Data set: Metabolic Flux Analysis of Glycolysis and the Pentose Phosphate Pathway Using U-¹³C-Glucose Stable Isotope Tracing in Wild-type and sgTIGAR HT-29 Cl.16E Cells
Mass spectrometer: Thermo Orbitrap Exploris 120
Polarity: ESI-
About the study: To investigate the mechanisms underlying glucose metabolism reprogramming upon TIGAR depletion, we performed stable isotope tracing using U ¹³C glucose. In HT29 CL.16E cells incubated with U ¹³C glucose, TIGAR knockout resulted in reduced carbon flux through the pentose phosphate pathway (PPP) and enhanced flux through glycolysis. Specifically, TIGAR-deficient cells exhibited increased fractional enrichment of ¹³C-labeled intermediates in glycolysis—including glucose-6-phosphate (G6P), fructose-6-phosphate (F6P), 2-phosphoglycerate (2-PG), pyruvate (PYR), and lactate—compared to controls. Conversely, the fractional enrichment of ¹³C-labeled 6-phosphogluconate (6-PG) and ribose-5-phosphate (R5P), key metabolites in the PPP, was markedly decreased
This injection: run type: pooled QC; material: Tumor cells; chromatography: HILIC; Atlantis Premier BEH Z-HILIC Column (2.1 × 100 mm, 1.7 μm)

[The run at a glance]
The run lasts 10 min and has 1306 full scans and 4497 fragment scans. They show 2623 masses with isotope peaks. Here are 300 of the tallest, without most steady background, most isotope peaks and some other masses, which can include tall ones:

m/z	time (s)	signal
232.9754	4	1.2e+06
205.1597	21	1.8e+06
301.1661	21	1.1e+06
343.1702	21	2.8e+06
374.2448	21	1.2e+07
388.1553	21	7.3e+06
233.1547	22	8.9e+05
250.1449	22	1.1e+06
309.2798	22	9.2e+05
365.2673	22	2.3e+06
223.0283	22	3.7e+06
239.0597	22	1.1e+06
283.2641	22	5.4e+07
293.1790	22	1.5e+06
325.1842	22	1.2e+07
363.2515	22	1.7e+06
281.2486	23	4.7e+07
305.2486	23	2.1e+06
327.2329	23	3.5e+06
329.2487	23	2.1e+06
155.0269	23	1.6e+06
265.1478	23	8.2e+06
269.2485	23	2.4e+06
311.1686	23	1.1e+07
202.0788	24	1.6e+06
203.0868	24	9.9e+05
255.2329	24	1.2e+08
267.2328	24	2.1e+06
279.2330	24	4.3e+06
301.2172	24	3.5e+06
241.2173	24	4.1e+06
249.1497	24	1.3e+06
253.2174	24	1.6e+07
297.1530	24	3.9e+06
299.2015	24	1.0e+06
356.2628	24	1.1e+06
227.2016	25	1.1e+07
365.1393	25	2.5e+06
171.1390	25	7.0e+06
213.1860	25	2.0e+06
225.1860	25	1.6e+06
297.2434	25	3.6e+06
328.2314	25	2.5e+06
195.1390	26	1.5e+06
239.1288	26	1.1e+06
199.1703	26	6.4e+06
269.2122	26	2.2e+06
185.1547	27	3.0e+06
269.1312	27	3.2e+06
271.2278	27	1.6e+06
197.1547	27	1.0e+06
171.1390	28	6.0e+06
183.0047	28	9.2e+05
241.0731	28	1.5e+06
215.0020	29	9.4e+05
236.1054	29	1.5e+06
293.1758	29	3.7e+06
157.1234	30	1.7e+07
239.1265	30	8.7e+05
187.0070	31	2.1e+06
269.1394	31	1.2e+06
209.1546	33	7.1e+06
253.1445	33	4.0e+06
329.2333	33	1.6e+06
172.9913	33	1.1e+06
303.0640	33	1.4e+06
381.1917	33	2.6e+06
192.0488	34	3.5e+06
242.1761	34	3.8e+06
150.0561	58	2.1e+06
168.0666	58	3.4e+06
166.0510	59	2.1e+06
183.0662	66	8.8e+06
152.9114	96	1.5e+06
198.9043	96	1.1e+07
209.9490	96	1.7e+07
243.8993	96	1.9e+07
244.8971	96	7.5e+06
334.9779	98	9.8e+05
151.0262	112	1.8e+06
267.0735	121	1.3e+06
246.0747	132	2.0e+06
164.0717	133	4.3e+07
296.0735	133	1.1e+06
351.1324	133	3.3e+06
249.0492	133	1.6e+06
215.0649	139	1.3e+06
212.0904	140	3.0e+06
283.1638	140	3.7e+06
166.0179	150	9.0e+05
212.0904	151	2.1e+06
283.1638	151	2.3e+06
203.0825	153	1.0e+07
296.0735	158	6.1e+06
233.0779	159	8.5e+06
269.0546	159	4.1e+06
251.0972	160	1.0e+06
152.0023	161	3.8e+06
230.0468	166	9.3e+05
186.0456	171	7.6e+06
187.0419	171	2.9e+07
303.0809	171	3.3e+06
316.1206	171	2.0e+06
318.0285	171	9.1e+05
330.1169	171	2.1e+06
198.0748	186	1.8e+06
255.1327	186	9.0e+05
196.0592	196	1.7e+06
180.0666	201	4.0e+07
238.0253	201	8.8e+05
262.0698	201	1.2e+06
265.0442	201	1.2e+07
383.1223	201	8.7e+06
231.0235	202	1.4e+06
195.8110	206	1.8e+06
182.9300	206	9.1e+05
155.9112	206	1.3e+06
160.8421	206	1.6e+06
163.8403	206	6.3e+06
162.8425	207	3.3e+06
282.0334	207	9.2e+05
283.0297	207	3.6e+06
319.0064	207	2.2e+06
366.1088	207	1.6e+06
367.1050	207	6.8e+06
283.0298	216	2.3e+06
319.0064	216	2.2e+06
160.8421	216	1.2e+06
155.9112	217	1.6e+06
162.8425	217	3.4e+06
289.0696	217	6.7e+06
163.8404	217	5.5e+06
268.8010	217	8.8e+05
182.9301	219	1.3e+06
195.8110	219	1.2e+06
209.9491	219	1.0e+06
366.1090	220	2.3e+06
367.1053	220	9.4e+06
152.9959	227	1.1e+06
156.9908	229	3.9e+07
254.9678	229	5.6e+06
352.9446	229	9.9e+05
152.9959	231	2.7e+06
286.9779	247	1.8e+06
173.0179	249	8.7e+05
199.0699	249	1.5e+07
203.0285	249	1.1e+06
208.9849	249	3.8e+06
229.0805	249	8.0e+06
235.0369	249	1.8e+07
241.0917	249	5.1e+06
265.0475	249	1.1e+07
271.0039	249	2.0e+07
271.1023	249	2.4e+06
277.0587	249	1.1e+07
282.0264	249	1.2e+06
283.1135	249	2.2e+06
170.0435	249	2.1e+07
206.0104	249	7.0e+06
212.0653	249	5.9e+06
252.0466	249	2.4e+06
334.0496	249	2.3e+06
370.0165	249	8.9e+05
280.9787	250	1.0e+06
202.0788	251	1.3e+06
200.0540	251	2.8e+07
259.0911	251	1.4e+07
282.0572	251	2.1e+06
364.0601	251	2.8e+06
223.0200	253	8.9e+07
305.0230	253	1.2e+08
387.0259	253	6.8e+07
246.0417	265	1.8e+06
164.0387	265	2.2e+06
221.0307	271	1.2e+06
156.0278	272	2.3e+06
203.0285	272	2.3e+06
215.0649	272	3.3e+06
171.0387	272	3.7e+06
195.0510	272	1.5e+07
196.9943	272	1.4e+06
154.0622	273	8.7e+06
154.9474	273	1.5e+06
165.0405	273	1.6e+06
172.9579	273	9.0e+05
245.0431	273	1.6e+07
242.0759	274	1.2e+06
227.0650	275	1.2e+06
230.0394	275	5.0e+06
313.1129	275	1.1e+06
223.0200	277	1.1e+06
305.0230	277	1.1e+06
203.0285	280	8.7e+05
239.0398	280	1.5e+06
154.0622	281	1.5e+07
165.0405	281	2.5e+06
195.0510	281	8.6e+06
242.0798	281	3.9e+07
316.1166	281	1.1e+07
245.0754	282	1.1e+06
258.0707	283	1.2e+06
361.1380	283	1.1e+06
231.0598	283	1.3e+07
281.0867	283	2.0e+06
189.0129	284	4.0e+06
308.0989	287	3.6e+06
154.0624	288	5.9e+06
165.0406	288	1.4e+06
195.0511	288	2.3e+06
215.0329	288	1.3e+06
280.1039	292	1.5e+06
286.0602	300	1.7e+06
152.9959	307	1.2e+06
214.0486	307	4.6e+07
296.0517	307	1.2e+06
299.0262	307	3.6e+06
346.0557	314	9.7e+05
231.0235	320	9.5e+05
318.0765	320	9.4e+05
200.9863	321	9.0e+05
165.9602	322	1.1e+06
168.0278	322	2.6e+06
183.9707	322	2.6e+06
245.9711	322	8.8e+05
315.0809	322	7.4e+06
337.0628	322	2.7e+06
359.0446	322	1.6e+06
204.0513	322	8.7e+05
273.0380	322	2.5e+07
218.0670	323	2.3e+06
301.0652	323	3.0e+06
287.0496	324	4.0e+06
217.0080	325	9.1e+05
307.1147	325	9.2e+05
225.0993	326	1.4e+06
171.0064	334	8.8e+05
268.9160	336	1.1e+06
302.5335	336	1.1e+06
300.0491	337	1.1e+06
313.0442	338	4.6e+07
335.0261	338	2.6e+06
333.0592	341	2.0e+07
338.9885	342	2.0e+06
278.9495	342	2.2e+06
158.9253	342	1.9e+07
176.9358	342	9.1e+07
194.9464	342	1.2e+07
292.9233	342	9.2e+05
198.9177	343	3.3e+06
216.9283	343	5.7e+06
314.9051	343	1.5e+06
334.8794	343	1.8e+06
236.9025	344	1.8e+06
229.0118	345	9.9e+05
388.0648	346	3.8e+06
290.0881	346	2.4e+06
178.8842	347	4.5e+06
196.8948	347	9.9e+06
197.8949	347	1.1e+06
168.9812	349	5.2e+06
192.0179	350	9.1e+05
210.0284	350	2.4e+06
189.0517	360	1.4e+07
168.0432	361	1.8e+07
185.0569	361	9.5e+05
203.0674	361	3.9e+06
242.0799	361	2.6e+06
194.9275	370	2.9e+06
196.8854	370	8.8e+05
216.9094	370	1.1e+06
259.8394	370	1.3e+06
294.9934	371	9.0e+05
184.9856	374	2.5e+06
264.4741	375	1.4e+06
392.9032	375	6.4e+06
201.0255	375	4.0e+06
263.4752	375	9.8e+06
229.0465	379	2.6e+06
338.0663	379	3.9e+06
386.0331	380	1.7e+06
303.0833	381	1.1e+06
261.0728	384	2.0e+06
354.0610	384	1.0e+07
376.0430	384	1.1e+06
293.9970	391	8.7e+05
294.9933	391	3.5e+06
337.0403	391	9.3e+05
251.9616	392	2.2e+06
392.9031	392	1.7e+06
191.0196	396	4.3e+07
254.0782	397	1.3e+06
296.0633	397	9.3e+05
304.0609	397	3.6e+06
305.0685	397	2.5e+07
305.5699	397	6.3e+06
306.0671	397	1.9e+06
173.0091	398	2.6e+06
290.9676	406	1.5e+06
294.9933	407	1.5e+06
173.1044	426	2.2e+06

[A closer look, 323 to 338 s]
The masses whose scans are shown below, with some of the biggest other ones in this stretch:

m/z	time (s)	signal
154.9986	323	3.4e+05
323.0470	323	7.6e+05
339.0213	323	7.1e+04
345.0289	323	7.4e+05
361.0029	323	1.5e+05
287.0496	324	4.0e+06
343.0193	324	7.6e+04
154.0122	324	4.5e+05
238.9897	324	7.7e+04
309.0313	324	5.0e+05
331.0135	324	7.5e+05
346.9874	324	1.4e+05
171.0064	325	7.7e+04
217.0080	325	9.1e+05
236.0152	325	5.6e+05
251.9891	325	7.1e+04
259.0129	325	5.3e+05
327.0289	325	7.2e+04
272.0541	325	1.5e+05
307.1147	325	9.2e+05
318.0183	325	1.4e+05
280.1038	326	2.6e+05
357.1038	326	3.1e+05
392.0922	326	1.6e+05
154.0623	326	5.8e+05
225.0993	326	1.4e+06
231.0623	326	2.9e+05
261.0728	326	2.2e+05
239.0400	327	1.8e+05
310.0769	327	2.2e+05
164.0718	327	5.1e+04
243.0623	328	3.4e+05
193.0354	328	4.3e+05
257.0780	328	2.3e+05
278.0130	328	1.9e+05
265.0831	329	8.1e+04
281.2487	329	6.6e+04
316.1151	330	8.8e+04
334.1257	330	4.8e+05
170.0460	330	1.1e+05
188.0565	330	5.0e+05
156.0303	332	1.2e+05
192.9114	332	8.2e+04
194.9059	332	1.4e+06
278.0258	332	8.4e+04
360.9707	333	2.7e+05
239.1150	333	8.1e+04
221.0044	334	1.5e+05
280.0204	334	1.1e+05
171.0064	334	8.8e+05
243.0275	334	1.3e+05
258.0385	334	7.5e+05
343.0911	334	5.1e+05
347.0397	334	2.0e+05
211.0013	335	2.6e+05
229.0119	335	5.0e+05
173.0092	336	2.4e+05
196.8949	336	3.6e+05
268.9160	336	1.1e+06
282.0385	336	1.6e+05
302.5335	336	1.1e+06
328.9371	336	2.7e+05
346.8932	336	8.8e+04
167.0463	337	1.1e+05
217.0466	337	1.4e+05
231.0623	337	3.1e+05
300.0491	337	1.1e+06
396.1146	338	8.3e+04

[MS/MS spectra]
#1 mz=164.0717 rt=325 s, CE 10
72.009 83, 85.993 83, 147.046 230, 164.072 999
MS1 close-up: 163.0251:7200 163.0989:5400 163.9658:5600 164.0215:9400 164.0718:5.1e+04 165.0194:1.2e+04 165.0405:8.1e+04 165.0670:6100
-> C9H10NO2-; most likely C9H11NO2 as [M-H]-. No structure assigned.
Ranked candidates for C9H11NO2 [M-H]-: Phenylalanine, NC(Cc1ccccc1)C(=O)O 30% | none of these 70%
Peak assignments: 72.009 C2H2NO2- (C7H8 lost) | 147.046 C9H7O2- (NH3 lost) | 164.072 precursor

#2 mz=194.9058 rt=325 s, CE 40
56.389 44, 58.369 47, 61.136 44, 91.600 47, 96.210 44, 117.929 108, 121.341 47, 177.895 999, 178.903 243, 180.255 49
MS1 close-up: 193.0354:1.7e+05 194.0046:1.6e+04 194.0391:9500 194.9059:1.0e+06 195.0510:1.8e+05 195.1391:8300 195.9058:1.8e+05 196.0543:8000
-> Likely inorganic or metal-containing ion.

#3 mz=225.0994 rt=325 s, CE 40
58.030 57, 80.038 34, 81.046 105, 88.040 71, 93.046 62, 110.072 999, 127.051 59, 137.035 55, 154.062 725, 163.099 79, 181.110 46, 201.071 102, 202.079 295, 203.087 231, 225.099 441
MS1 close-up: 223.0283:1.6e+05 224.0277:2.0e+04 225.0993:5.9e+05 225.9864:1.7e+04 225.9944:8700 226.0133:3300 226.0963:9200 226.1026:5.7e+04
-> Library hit: Carnosine; C9H14N4O3; [M-H]-; NCCC(O)=NC(Cc1cnc[nH]1)C(=O)O. (Organic acids and derivatives > Peptidomimetics).
Peak assignments: 58.030 C2H4NO- | 81.046 C4H5N2- from *Cc1cnc[nH]1 | 88.040 C3H6NO2- | 93.046 C5H5N2- | 110.072 C5H8N3- | 127.051 C5H7N2O2- (C4H6N2O lost) | 137.035 C6H5N2O2- from *C(Cc1cnc[nH]1)C(=O)O | 154.062 C6H8N3O2- (C3H5NO lost) | 163.099 C8H11N4- (CH2O3 lost) | 181.110 C8H13N4O- (CO2 lost) | 225.099 precursor

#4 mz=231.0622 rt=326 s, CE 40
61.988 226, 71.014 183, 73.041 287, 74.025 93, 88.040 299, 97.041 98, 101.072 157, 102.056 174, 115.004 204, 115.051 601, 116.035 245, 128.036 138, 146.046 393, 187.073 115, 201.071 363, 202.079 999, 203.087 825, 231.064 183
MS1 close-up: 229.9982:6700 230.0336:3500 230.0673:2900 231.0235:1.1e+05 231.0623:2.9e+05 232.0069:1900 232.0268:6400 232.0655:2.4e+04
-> Composition C8H11N2O6-; not identified further. Likely class: Carboxylic acids and derivatives.
Peak assignments: 71.014 C3H3O2- | 73.041 C2H5N2O- | 74.025 C2H4NO2- | 88.040 C3H6NO2- | 97.041 C4H5N2O- | 101.072 C4H9N2O- | 102.056 C4H8NO2- | 115.004 C4H3O4- | 115.051 C4H7N2O2- | 116.035 C4H6NO3- | 128.036 C5H6NO3- | 146.046 C5H8NO4- (C3H3NO2 lost) | 187.073 C7H11N2O4- (CO2 lost) | 231.064 precursor

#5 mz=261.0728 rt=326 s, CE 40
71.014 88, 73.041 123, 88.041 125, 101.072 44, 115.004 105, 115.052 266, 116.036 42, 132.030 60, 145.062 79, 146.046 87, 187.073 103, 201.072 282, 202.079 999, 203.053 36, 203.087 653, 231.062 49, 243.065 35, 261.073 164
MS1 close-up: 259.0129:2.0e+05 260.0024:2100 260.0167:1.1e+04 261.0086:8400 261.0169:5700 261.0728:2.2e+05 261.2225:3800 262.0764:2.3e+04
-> Best ion formula, uncertain: C9H13N2O7-. Much of the strong signal is not assigned to this ion.

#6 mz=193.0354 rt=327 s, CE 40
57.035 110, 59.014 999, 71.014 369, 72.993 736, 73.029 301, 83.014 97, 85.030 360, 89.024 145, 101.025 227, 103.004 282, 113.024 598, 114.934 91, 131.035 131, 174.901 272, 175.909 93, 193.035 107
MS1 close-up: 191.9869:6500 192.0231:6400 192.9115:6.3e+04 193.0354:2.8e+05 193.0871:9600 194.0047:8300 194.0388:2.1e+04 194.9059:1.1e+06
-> Composition C6H9O7-; not identified further. Likely class: Organooxygen compounds.
Peak assignments: 57.035 C3H5O- | 59.014 C2H3O2- | 71.014 C3H3O2- | 72.993 C2HO3- | 73.029 C3H5O2- | 83.014 C4H3O2- | 85.030 C4H5O2- | 89.024 C3H5O3- | 101.025 C4H5O3- (C2H4O4 lost) | 103.004 C3H3O4- (C3H6O3 lost) | 113.024 C5H5O3- (CH4O4 lost) | 131.035 C5H7O4- (CH2O3 lost) | 193.035 precursor

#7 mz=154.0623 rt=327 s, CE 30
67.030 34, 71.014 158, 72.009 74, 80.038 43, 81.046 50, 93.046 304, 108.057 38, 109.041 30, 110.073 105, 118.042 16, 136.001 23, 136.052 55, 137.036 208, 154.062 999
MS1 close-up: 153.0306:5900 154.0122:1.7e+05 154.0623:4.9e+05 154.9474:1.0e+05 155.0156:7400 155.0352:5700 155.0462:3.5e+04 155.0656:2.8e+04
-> Comes out with scan 3, whose fragments include this mass, so it may be a piece formed before the scan. Without that clue: [M-H]- of histidine (C6H9N3O2); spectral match. [nH]1cnc(CC(N)C(=O)O)c1. (Carboxylic acids and derivatives).
Peak assignments: 67.030 C3H3N2- (C3H5NO2 lost) | 72.009 C2H2NO2- (C4H6N2 lost) | 80.038 C4H4N2-• | 81.046 C4H5N2- from *Cc1c[nH]cn1 | 93.046 C5H5N2- (CH3NO2 lost) | 108.057 C5H6N3- (CH2O2 lost) | 109.041 C5H5N2O- (CH3NO lost) | 110.073 C5H8N3- (CO2 lost) | 118.042 C6H4N3- (2 H2O lost) | 136.052 C6H6N3O- (H2O lost) | 137.036 C6H5N2O2- (NH3 lost) | 154.062 precursor

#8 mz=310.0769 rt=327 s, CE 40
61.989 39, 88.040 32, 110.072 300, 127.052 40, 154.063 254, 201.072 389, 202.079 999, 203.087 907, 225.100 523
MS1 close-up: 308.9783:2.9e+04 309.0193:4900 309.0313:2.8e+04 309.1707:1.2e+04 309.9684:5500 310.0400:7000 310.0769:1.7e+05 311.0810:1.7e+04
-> Low-mass fragments fit 154.063 C6H8N3O2-, 110.072 C5H8N3-.

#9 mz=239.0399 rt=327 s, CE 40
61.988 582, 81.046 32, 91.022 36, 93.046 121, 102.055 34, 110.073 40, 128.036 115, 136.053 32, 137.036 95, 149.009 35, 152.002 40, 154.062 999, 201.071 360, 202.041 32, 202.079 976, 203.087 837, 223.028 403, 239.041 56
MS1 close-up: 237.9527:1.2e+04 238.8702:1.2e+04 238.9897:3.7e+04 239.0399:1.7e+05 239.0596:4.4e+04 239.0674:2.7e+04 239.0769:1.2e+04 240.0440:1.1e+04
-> Unknown.

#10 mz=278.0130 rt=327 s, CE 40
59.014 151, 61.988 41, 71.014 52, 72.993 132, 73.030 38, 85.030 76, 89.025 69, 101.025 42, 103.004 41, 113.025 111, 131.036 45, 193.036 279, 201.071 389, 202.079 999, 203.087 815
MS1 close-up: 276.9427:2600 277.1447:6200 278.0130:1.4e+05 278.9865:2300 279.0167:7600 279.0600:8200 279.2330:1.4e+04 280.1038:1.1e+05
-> Low-mass fragments fit 113.025 C5H5O3-, 72.993 C2HO3-, 71.014 C3H3O2-, 59.014 C2H3O2-.

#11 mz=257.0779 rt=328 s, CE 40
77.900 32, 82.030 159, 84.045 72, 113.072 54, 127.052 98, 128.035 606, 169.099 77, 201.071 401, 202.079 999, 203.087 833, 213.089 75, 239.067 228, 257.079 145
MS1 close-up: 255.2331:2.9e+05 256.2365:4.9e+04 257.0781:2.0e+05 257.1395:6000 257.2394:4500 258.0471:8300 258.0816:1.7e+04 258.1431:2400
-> Best ion formula, uncertain: C10H13N2O6-. Much of the strong signal is not assigned to this ion.

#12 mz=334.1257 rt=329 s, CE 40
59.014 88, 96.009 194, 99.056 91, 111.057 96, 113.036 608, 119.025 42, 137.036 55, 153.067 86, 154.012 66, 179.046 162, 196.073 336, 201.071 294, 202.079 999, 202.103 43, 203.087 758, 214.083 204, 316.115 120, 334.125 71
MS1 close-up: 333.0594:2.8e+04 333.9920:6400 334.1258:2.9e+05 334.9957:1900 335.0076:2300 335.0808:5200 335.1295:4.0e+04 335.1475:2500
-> Best ion formula, uncertain: C12H20N3O8-.

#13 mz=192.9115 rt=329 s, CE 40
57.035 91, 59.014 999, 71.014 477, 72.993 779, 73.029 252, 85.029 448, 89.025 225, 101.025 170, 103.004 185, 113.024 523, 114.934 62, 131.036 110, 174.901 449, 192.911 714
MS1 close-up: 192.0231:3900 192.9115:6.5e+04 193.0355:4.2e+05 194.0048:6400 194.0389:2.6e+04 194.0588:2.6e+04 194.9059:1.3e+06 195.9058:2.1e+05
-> Neutral losses: H2O to 174.901. The spectrum may be mixed.

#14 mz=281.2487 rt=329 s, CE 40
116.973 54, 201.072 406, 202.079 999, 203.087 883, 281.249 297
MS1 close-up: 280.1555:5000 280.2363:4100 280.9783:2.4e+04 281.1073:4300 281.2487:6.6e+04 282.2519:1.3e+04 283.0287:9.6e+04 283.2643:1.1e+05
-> Composition C18H33O2-; not identified further. Much of the strong signal is not assigned to this ion.

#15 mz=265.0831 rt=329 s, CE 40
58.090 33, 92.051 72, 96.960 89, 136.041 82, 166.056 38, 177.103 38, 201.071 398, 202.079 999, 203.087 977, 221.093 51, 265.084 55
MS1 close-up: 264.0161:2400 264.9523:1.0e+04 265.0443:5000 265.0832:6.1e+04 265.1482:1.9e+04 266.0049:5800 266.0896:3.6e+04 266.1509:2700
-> Composition C12H13N2O5-; not identified further. Much of the strong signal is not assigned to this ion.

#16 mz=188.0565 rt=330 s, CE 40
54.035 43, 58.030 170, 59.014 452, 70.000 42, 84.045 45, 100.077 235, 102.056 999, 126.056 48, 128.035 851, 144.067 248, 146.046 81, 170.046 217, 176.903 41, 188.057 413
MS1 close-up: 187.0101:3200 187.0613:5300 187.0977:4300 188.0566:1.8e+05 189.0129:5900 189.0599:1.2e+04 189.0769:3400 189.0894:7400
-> Putatively N-acetyl-dl-glutamic acid (C7H11NO5, [M-H]-): CC(O)=NC(CCC(=O)O)C(=O)O A positional isomer or stereoisomer could give the same spectrum. Belongs to Carboxylic acids and derivatives.
Peak assignments: 58.030 C2H4NO- | 59.014 C2H3O2- acetate or sugar cross-ring ion | 84.045 C4H6NO- | 100.077 C5H10NO- (C2O4 lost) | 102.056 C4H8NO2- (C3H2O3 lost) | 126.056 C6H8NO2- (CH2O3 lost) | 128.035 C5H6NO3- from *CC(N=C(C)O)C(=O)O | 144.067 C6H10NO3- (CO2 lost) | 146.046 C5H8NO4- (C2H2O lost) | 170.046 C7H8NO4- (H2O lost) | 188.057 precursor

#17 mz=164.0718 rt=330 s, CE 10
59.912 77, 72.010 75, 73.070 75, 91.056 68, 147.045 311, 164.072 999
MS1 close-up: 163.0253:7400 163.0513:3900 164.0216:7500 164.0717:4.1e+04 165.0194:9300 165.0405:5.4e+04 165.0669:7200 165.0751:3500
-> Composition C9H10NO2-; not identified further.
Peak assignments: 72.010 C2H2NO2- (C7H8 lost) | 91.056 C7H7- (C2H3NO2 lost) | 147.045 C9H7O2- (NH3 lost) | 164.072 precursor

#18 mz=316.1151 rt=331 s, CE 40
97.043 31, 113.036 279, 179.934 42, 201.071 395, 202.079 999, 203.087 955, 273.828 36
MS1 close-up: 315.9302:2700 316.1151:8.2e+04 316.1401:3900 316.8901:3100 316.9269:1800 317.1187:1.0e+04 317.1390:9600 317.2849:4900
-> Appears at about the same time as scan 12, whose fragments include this mass, so it may be a piece broken off in the ion source. From this scan alone: Best ion formula, uncertain: C12H18N3O7-. Another ion of the same compound would help confirm this.

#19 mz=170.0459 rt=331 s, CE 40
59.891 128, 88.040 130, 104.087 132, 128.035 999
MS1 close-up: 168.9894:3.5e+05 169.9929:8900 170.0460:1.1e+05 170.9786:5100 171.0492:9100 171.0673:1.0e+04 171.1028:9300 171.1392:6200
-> Comes out with scan 16, and the two masses fit one molecule, C7H11NO5, as [M-H]- there and [M-H-H2O]- here. The ion is then C7H8NO4-.
Peak assignments: 88.040 C3H6NO2- (C4H2O2 lost) | 128.035 C5H6NO3- (C2H2O lost)

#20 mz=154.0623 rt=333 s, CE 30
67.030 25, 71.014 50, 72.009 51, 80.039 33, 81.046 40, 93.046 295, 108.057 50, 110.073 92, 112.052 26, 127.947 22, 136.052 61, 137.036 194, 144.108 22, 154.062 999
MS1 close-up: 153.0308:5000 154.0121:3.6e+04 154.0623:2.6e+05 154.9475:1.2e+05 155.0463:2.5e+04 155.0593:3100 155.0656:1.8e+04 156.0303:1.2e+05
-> Appears at about the same time as scan 3, which has this ion among its fragments, so it may be a piece formed before the scan. Going by this scan only: C6H9N3O2, seen as [M-H]-. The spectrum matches histidine, NC(Cc1c[nH]cn1)C(=O)O (MSI level 2). Compound class: Organic acids and derivatives > Carboxylic acids and derivatives.
Peak assignments: 72.009 C2H2NO2- (C4H6N2 lost) | 80.039 C4H4N2-• | 81.046 C4H5N2- from *Cc1c[nH]cn1 | 93.046 C5H5N2- (CH3NO2 lost) | 108.057 C5H6N3- (CH2O2 lost) | 110.073 C5H8N3- (CO2 lost) | 136.052 C6H6N3O- (H2O lost) | 137.036 C6H5N2O2- (NH3 lost) | 154.062 precursor

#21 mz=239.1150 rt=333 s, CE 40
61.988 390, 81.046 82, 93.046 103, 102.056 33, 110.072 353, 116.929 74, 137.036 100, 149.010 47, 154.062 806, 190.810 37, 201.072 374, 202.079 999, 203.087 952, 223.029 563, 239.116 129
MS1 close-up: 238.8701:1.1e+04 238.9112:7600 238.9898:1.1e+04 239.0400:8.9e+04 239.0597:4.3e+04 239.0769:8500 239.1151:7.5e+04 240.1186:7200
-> Best ion formula, uncertain: C10H15N4O3-. Much of the strong signal is not assigned to this ion. The spectrum may be mixed.

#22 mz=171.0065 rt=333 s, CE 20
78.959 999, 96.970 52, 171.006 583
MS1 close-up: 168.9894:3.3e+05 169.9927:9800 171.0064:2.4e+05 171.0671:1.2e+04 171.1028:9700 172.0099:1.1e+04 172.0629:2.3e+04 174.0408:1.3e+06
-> Composition C3H8O6P-; not identified further. May be an in-source fragment.
Peak assignments: 78.959 O3P- (C3H8O3 lost) | 96.970 H2O4P- (C3H6O2 lost) | 171.006 precursor

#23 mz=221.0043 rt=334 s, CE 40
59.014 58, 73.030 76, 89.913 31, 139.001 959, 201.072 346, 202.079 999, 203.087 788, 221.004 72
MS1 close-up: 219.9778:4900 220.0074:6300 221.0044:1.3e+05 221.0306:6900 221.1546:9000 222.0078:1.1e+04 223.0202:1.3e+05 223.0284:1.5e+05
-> Unassigned.

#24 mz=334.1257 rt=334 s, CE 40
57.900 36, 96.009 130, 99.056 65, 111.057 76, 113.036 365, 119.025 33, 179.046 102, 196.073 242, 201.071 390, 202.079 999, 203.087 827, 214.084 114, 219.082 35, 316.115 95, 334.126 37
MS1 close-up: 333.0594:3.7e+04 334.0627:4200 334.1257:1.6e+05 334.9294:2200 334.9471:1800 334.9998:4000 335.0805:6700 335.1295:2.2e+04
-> Best ion formula, uncertain: C12H20N3O8-.

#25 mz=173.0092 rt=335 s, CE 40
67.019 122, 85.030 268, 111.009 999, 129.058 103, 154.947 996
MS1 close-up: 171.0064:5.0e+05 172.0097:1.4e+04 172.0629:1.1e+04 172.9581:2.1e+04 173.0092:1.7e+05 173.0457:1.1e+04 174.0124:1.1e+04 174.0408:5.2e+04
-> C6H5O6-; most likely C6H6O6 as [M-H]-. No structure assigned. Likely class: Carboxylic acids and derivatives.
Peak assignments: 67.019 C4H3O- | 85.030 C4H5O2- (C2O4 lost) | 111.009 C5H3O3- (CH2O3 lost)

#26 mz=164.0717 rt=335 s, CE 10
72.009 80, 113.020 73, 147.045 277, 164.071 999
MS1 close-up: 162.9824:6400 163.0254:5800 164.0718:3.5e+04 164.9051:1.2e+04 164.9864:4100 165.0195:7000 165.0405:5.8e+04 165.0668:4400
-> C9H10NO2-; most likely C9H11NO2 as [M-H]-. No structure assigned.
Ranked candidates for C9H11NO2 [M-H]-: Phenylalanine, NC(Cc1ccccc1)C(=O)O 12% | none of these 88%
Peak assignments: 72.009 C2H2NO2- (C7H8 lost) | 147.045 C9H7O2- (NH3 lost) | 164.071 precursor

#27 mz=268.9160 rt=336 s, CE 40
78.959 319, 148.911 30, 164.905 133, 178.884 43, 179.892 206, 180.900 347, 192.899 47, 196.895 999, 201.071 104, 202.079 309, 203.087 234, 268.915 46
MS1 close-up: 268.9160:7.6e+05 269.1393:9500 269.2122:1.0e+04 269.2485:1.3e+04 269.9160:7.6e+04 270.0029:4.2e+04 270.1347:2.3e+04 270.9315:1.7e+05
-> Likely inorganic or metal-containing ion.

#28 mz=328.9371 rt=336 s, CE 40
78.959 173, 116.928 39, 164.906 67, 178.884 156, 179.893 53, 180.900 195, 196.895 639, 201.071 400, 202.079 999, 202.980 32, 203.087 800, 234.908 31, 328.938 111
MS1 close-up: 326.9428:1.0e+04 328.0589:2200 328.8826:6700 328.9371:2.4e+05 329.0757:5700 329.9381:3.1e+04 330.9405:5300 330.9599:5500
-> Likely inorganic or metal-containing ion.

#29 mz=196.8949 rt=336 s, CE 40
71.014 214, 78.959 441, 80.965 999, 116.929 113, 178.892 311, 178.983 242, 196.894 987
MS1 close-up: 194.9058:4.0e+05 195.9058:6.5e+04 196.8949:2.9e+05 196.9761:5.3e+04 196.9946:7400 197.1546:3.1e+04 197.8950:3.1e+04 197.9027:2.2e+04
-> Likely inorganic or metal-containing ion.

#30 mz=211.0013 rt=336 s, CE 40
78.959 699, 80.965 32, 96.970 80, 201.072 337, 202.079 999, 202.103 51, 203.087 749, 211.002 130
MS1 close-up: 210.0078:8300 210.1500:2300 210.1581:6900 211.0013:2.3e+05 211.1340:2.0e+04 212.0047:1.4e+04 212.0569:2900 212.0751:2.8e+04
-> C5H8O7P-; most likely C5H9O7P as [M-H]-. No structure assigned. Much of the strong signal is not assigned to this ion.

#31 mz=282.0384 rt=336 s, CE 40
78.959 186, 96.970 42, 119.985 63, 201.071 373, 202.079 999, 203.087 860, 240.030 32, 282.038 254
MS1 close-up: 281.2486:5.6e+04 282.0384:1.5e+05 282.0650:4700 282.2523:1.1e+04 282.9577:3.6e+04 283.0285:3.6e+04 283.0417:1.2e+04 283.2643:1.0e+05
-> Composition C8H13NO8P-; not identified further. Another ion of the same compound would help confirm this. Much of the strong signal is not assigned to this ion.

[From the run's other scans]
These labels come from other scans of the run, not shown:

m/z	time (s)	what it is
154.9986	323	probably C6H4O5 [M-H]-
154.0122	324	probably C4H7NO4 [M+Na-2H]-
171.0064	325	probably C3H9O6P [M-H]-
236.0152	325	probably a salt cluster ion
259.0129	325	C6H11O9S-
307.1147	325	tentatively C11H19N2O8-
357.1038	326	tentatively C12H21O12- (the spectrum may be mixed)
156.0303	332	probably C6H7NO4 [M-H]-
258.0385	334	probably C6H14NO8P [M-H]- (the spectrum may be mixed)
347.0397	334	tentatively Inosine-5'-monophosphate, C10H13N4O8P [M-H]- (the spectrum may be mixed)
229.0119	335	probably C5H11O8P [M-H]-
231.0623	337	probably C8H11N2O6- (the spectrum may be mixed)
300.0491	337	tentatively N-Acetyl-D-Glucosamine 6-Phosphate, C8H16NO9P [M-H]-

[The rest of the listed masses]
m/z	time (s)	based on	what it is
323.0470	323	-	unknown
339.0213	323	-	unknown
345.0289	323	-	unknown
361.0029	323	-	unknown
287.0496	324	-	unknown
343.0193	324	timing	probably [2M-H]- of the molecule that gives 171.0064 (C3H9O6P)
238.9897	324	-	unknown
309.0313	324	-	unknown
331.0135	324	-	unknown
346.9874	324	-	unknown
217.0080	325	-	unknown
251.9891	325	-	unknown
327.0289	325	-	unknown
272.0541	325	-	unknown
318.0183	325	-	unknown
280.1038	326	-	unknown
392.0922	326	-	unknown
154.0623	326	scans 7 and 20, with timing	putatively histidine, C6H9N3O2 [M-H]-, though it may just be an in-source fragment of the molecule that gives 225.0993 (putatively Carnosine)
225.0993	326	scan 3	putatively Carnosine, C9H14N4O3 [M-H]-
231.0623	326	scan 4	C8H11N2O6-
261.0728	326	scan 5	tentatively C9H13N2O7- (the spectrum may be mixed)
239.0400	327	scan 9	unknown
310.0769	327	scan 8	unknown
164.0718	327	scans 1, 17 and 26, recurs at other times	probably C9H11NO2 [M-H]- (perhaps background, or a peak's tail)
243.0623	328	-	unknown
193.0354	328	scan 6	C6H9O7-
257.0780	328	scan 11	tentatively C10H13N2O6- (the spectrum may be mixed)
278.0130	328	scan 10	unknown
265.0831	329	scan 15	probably C12H13N2O5- (the spectrum may be mixed)
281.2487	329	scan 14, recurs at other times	probably C18H33O2- (the spectrum may be mixed) (perhaps background, or a peak's tail)
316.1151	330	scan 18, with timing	C12H18N3O7-, probably an in-source fragment of the molecule that gives 334.1257 (tentatively C12H20N3O8-)
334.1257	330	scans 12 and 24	tentatively C12H20N3O8-
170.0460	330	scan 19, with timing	probably [M-H-H2O]- of the molecule that gives 188.0565 (putatively N-acetyl-dl-glutamic acid)
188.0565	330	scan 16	putatively N-acetyl-dl-glutamic acid, C7H11NO5 [M-H]-
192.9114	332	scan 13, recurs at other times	unknown (perhaps background, or a peak's tail)
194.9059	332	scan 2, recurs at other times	probably an inorganic or metal-containing ion (perhaps background, or a peak's tail)
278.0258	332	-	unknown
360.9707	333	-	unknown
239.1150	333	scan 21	tentatively C10H15N4O3- (the spectrum may be mixed)
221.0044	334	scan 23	unknown
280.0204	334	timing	probably [M+Na-2H]- of the molecule that gives 258.0385 (C6H14NO8P)
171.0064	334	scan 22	C3H8O6P-
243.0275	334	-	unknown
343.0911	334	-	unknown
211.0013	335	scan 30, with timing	probably [M-H-H2O]- of the molecule that gives 229.0119 (C5H11O8P)
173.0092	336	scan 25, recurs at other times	probably C6H6O6 [M-H]- (perhaps background, or a peak's tail)
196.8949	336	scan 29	probably an inorganic or metal-containing ion
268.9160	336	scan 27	probably an inorganic or metal-containing ion
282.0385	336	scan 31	probably C8H13NO8P- (the spectrum may be mixed)
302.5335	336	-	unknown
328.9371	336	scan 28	probably an inorganic or metal-containing ion
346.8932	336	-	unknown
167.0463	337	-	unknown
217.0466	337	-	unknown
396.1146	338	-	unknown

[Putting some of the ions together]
- At 325 s, 2 masses probably come from one molecule, C3H9O6P: 171.0064 [M-H]- and 343.0193 [2M-H]-.
- At 330 s, 2 masses probably come from one molecule, putatively N-acetyl-dl-glutamic acid (C7H11NO5): 188.0565 [M-H]- and 170.0460 [M-H-H2O]-.
- At 334 s, 2 masses probably come from one molecule, C6H14NO8P: 258.0385 [M-H]- and 280.0204 [M+Na-2H]-.
- At 335 s, 2 masses probably come from one molecule, C5H11O8P: 229.0119 [M-H]- and 211.0013 [M-H-H2O]-.